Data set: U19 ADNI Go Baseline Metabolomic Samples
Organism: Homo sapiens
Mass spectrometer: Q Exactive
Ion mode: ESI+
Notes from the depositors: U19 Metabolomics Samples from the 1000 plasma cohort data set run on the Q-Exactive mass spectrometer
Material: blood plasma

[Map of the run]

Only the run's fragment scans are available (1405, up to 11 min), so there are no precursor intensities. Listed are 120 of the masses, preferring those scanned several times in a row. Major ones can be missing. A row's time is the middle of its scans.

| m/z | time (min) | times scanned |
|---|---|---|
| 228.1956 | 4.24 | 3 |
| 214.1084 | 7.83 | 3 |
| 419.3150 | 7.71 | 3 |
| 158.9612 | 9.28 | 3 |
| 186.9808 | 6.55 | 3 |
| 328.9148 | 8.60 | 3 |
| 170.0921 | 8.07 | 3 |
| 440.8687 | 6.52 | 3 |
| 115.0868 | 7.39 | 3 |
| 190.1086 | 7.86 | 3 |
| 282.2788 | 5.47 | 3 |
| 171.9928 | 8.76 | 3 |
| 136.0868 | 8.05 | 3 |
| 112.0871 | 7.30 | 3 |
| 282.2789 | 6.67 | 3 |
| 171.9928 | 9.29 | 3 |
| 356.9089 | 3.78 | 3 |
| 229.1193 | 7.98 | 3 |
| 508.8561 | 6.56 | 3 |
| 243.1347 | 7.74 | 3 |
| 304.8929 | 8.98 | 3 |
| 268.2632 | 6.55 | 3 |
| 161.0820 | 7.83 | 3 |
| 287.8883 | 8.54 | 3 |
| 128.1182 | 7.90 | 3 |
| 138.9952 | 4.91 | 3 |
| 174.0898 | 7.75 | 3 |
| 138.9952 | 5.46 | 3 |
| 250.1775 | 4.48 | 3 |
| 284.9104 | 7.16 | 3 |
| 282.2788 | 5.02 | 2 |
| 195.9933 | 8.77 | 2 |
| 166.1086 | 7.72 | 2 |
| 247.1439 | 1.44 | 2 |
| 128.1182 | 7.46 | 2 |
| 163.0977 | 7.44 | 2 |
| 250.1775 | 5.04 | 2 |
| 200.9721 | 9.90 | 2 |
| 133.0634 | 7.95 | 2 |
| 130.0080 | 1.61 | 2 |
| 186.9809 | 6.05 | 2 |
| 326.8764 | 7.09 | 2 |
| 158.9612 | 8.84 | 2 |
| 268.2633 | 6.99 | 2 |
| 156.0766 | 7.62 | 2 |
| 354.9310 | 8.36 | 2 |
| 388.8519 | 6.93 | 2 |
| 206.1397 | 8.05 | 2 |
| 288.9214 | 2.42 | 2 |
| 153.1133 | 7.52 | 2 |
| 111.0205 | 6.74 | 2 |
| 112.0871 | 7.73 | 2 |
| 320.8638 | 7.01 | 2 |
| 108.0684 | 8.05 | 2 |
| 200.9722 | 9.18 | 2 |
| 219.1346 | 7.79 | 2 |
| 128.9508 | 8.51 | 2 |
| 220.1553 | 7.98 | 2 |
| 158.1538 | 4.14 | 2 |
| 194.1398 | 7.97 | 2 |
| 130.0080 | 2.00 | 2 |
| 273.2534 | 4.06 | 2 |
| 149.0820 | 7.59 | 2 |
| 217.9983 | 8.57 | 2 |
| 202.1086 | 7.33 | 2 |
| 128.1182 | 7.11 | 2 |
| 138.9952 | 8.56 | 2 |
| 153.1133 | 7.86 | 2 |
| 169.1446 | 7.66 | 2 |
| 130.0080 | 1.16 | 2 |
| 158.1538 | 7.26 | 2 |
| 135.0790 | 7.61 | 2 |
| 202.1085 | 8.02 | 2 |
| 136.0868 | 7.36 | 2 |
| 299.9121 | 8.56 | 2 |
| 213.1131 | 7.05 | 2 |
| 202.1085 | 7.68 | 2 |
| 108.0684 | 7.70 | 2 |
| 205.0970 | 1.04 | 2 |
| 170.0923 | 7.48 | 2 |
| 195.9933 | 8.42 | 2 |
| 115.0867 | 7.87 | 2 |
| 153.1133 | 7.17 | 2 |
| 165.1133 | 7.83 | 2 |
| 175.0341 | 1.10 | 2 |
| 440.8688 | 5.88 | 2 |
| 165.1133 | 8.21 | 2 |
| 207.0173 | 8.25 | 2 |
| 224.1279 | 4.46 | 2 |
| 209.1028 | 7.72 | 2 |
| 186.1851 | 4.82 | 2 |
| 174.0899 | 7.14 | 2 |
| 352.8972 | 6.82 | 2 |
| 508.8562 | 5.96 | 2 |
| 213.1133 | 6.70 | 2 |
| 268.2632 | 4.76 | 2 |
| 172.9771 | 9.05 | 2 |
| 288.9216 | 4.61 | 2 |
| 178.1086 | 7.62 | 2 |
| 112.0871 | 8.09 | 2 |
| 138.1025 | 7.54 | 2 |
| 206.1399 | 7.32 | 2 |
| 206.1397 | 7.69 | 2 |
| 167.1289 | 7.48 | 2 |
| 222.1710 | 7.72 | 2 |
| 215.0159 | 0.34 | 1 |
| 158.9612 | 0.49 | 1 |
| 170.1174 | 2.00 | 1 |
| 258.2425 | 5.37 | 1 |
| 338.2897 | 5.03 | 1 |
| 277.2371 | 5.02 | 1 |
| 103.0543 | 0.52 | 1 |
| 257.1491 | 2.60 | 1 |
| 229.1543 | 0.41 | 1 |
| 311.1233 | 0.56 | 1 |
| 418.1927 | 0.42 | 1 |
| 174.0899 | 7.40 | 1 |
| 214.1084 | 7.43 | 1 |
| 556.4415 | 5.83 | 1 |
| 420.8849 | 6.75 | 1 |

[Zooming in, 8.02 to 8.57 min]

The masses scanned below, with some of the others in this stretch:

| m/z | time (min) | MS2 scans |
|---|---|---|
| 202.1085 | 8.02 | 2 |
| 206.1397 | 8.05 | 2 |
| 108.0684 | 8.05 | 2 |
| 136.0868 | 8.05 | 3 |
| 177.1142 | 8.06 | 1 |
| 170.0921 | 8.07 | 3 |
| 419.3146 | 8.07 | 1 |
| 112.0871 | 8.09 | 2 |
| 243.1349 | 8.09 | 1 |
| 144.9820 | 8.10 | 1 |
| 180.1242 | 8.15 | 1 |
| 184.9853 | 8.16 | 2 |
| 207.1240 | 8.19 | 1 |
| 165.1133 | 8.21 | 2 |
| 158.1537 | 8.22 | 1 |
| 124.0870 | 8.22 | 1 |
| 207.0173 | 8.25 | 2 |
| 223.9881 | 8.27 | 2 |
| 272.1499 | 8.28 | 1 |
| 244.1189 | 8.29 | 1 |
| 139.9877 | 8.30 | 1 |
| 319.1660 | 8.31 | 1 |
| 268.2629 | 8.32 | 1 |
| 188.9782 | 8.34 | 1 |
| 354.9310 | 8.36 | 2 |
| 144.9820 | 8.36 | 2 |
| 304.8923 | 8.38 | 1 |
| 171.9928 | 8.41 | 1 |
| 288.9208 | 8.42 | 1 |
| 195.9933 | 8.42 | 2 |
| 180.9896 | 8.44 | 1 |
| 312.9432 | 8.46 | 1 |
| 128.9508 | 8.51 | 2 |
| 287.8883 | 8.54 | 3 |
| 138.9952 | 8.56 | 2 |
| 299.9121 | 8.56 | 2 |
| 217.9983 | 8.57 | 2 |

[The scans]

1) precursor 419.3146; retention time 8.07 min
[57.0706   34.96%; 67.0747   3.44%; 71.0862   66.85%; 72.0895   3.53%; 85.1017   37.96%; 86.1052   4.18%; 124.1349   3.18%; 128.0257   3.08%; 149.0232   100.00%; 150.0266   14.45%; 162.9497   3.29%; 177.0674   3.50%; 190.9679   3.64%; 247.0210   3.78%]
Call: Small ions: 149.0232 C8H5O3+, 85.1017 C6H13+. Often a marker: 149.0232 (phthalate); isomers are possible. No formula scored well. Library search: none.

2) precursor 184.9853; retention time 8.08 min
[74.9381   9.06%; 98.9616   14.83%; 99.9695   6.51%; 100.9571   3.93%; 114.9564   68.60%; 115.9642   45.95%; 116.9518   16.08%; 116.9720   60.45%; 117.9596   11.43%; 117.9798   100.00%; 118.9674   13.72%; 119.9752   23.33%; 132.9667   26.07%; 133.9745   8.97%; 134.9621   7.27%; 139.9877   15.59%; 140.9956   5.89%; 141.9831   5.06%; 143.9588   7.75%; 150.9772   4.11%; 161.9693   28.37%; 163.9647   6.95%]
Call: Reads as inorganic or metal-containing ion. Confidence 0.80.

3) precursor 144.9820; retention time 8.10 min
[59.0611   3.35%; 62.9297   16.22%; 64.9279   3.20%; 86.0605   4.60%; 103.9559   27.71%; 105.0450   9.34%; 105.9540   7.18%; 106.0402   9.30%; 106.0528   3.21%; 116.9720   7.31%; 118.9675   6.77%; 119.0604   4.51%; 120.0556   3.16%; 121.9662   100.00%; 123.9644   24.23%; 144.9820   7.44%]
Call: Reads as inorganic or metal-containing ion. Confidence 0.80.

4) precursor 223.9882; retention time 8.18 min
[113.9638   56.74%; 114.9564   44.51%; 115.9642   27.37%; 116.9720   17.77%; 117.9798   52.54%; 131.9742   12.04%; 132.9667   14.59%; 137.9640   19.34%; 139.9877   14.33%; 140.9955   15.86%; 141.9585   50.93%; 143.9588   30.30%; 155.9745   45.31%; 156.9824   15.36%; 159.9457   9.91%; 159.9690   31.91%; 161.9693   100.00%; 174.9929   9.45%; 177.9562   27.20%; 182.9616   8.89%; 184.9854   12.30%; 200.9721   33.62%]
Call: Reads as inorganic or metal-containing ion. Confidence 0.80.

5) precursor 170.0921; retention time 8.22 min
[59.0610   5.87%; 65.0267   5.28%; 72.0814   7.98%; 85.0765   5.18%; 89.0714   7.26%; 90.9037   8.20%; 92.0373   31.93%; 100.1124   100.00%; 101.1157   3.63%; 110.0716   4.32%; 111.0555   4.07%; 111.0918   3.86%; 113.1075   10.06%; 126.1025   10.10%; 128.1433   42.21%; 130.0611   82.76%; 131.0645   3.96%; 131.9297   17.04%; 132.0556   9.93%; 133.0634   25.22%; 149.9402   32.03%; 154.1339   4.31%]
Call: Neutral losses: CO2 to 126.1025. Peaks explained: 130.0611 C4H8N3O2+, 126.1025 C6H12N3+. Best ion formula, uncertain: C7H12N3O2+. Much of the strong signal is not assigned to this ion.

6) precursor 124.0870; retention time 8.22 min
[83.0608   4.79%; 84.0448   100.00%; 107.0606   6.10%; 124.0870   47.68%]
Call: Ion C6H10N3+, likely [M+H]+ of C6H9N3; structure open. Much of the strong signal is not assigned to this ion.

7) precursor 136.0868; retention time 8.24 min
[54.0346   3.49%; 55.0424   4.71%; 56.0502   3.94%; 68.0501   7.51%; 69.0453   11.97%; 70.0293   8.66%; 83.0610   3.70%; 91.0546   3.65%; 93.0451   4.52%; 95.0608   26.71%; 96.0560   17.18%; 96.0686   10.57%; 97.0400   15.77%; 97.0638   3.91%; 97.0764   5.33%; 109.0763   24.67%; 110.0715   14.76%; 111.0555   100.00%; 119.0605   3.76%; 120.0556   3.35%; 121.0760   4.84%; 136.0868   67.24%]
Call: Neutral losses: HCN to 109.0763. Best ion formula, uncertain: C7H10N3+.

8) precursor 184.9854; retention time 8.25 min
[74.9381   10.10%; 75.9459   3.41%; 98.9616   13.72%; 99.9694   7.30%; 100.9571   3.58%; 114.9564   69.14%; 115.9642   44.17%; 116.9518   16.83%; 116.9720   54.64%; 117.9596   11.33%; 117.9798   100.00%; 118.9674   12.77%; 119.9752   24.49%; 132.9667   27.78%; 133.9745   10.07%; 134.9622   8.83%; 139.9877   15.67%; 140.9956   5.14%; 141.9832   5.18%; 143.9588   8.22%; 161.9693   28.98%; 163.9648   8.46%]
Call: Reads as inorganic or metal-containing ion. Confidence 0.80.

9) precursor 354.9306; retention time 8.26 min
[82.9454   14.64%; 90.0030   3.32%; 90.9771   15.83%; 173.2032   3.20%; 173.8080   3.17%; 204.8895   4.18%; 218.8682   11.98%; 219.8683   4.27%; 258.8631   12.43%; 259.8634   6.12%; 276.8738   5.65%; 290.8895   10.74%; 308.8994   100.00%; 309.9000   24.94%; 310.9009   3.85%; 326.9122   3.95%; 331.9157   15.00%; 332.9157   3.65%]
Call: Reads as inorganic or metal-containing ion. Confidence 0.80.

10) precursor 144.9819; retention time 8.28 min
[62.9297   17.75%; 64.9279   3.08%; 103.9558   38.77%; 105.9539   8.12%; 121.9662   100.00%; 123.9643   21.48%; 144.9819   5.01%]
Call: Reads as inorganic or metal-containing ion. Confidence 0.80.

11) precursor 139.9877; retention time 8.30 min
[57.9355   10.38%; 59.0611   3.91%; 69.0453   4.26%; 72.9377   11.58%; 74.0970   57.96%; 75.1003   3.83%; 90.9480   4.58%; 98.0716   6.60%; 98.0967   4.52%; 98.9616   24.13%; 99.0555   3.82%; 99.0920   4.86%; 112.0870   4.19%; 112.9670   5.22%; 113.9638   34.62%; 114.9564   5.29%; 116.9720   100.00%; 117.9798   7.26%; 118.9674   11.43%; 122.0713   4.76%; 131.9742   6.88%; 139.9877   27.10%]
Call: Reads as inorganic or metal-containing ion. Confidence 0.80.

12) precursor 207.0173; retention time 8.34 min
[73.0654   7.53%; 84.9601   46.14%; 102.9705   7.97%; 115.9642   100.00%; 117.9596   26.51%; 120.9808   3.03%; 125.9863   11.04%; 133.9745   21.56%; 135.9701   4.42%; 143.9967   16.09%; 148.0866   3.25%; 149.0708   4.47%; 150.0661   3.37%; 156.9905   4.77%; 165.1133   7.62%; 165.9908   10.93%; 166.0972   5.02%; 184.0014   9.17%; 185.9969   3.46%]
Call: Reads as inorganic or metal-containing ion. A better scan would help confirm this. Confidence 0.78.

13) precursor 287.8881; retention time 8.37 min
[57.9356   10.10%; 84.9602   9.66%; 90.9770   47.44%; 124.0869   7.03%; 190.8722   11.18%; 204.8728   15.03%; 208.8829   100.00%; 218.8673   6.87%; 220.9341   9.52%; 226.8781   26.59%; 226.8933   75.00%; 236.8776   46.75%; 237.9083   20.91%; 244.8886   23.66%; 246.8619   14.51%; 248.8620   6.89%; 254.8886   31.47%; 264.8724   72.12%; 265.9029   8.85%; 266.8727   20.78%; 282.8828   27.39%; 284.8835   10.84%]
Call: Reads as inorganic or metal-containing ion. Confidence 0.80.

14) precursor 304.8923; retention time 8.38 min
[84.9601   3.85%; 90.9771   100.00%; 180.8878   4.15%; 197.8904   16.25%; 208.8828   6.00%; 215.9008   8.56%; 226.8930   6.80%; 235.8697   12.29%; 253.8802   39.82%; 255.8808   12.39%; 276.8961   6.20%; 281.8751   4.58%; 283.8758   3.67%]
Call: Reads as inorganic or metal-containing ion. Confidence 0.80.

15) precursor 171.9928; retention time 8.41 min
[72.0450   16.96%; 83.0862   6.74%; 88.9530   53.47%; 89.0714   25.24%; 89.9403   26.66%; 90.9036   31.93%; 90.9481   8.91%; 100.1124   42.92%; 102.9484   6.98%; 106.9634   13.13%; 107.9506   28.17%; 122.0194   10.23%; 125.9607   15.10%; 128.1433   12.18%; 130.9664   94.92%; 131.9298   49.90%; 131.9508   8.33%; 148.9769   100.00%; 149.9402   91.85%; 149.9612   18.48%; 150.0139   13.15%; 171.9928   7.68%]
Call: Reads as inorganic or metal-containing ion. Confidence 0.80.

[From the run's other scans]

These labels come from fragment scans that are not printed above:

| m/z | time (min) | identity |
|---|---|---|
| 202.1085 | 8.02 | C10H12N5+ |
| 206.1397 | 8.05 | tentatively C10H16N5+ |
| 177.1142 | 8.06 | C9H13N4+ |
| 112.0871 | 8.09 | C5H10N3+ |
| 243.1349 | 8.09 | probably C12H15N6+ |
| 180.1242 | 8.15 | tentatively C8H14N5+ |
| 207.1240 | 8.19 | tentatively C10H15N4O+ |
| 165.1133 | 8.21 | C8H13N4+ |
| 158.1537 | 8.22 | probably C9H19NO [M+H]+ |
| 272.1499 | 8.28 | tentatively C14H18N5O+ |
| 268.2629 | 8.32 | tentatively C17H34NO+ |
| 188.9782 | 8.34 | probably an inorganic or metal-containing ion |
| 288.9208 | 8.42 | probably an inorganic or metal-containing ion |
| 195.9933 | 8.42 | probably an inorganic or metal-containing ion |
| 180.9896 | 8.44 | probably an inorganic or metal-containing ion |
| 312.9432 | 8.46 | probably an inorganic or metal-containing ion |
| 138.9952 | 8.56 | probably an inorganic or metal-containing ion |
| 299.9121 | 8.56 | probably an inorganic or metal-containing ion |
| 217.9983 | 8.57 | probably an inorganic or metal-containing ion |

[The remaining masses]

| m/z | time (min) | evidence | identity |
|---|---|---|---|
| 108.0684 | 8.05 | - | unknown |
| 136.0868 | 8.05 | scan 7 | tentatively C7H10N3+ |
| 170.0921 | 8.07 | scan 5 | tentatively C7H12N3O2+ (the spectrum may be mixed) |
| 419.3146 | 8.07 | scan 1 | unknown |
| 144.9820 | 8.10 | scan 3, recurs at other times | probably an inorganic or metal-containing ion (perhaps background, or a peak's tail) |
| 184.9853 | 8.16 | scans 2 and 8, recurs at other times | probably an inorganic or metal-containing ion (perhaps background, or a peak's tail) |
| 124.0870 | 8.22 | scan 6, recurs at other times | probably C6H9N3 [M+H]+ (the spectrum may be mixed) (perhaps background, or a peak's tail) |
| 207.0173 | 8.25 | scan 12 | probably an inorganic or metal-containing ion |
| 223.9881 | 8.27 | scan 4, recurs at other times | probably an inorganic or metal-containing ion (perhaps background, or a peak's tail) |
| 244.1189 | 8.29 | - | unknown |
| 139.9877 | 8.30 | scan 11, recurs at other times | probably an inorganic or metal-containing ion (perhaps background, or a peak's tail) |
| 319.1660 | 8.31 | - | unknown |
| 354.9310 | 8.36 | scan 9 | probably an inorganic or metal-containing ion |
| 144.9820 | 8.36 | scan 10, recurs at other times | probably an inorganic or metal-containing ion (perhaps background, or a peak's tail) |
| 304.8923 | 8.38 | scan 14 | probably an inorganic or metal-containing ion |
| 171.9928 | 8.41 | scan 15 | probably an inorganic or metal-containing ion |
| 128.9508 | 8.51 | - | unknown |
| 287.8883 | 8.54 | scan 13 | probably an inorganic or metal-containing ion |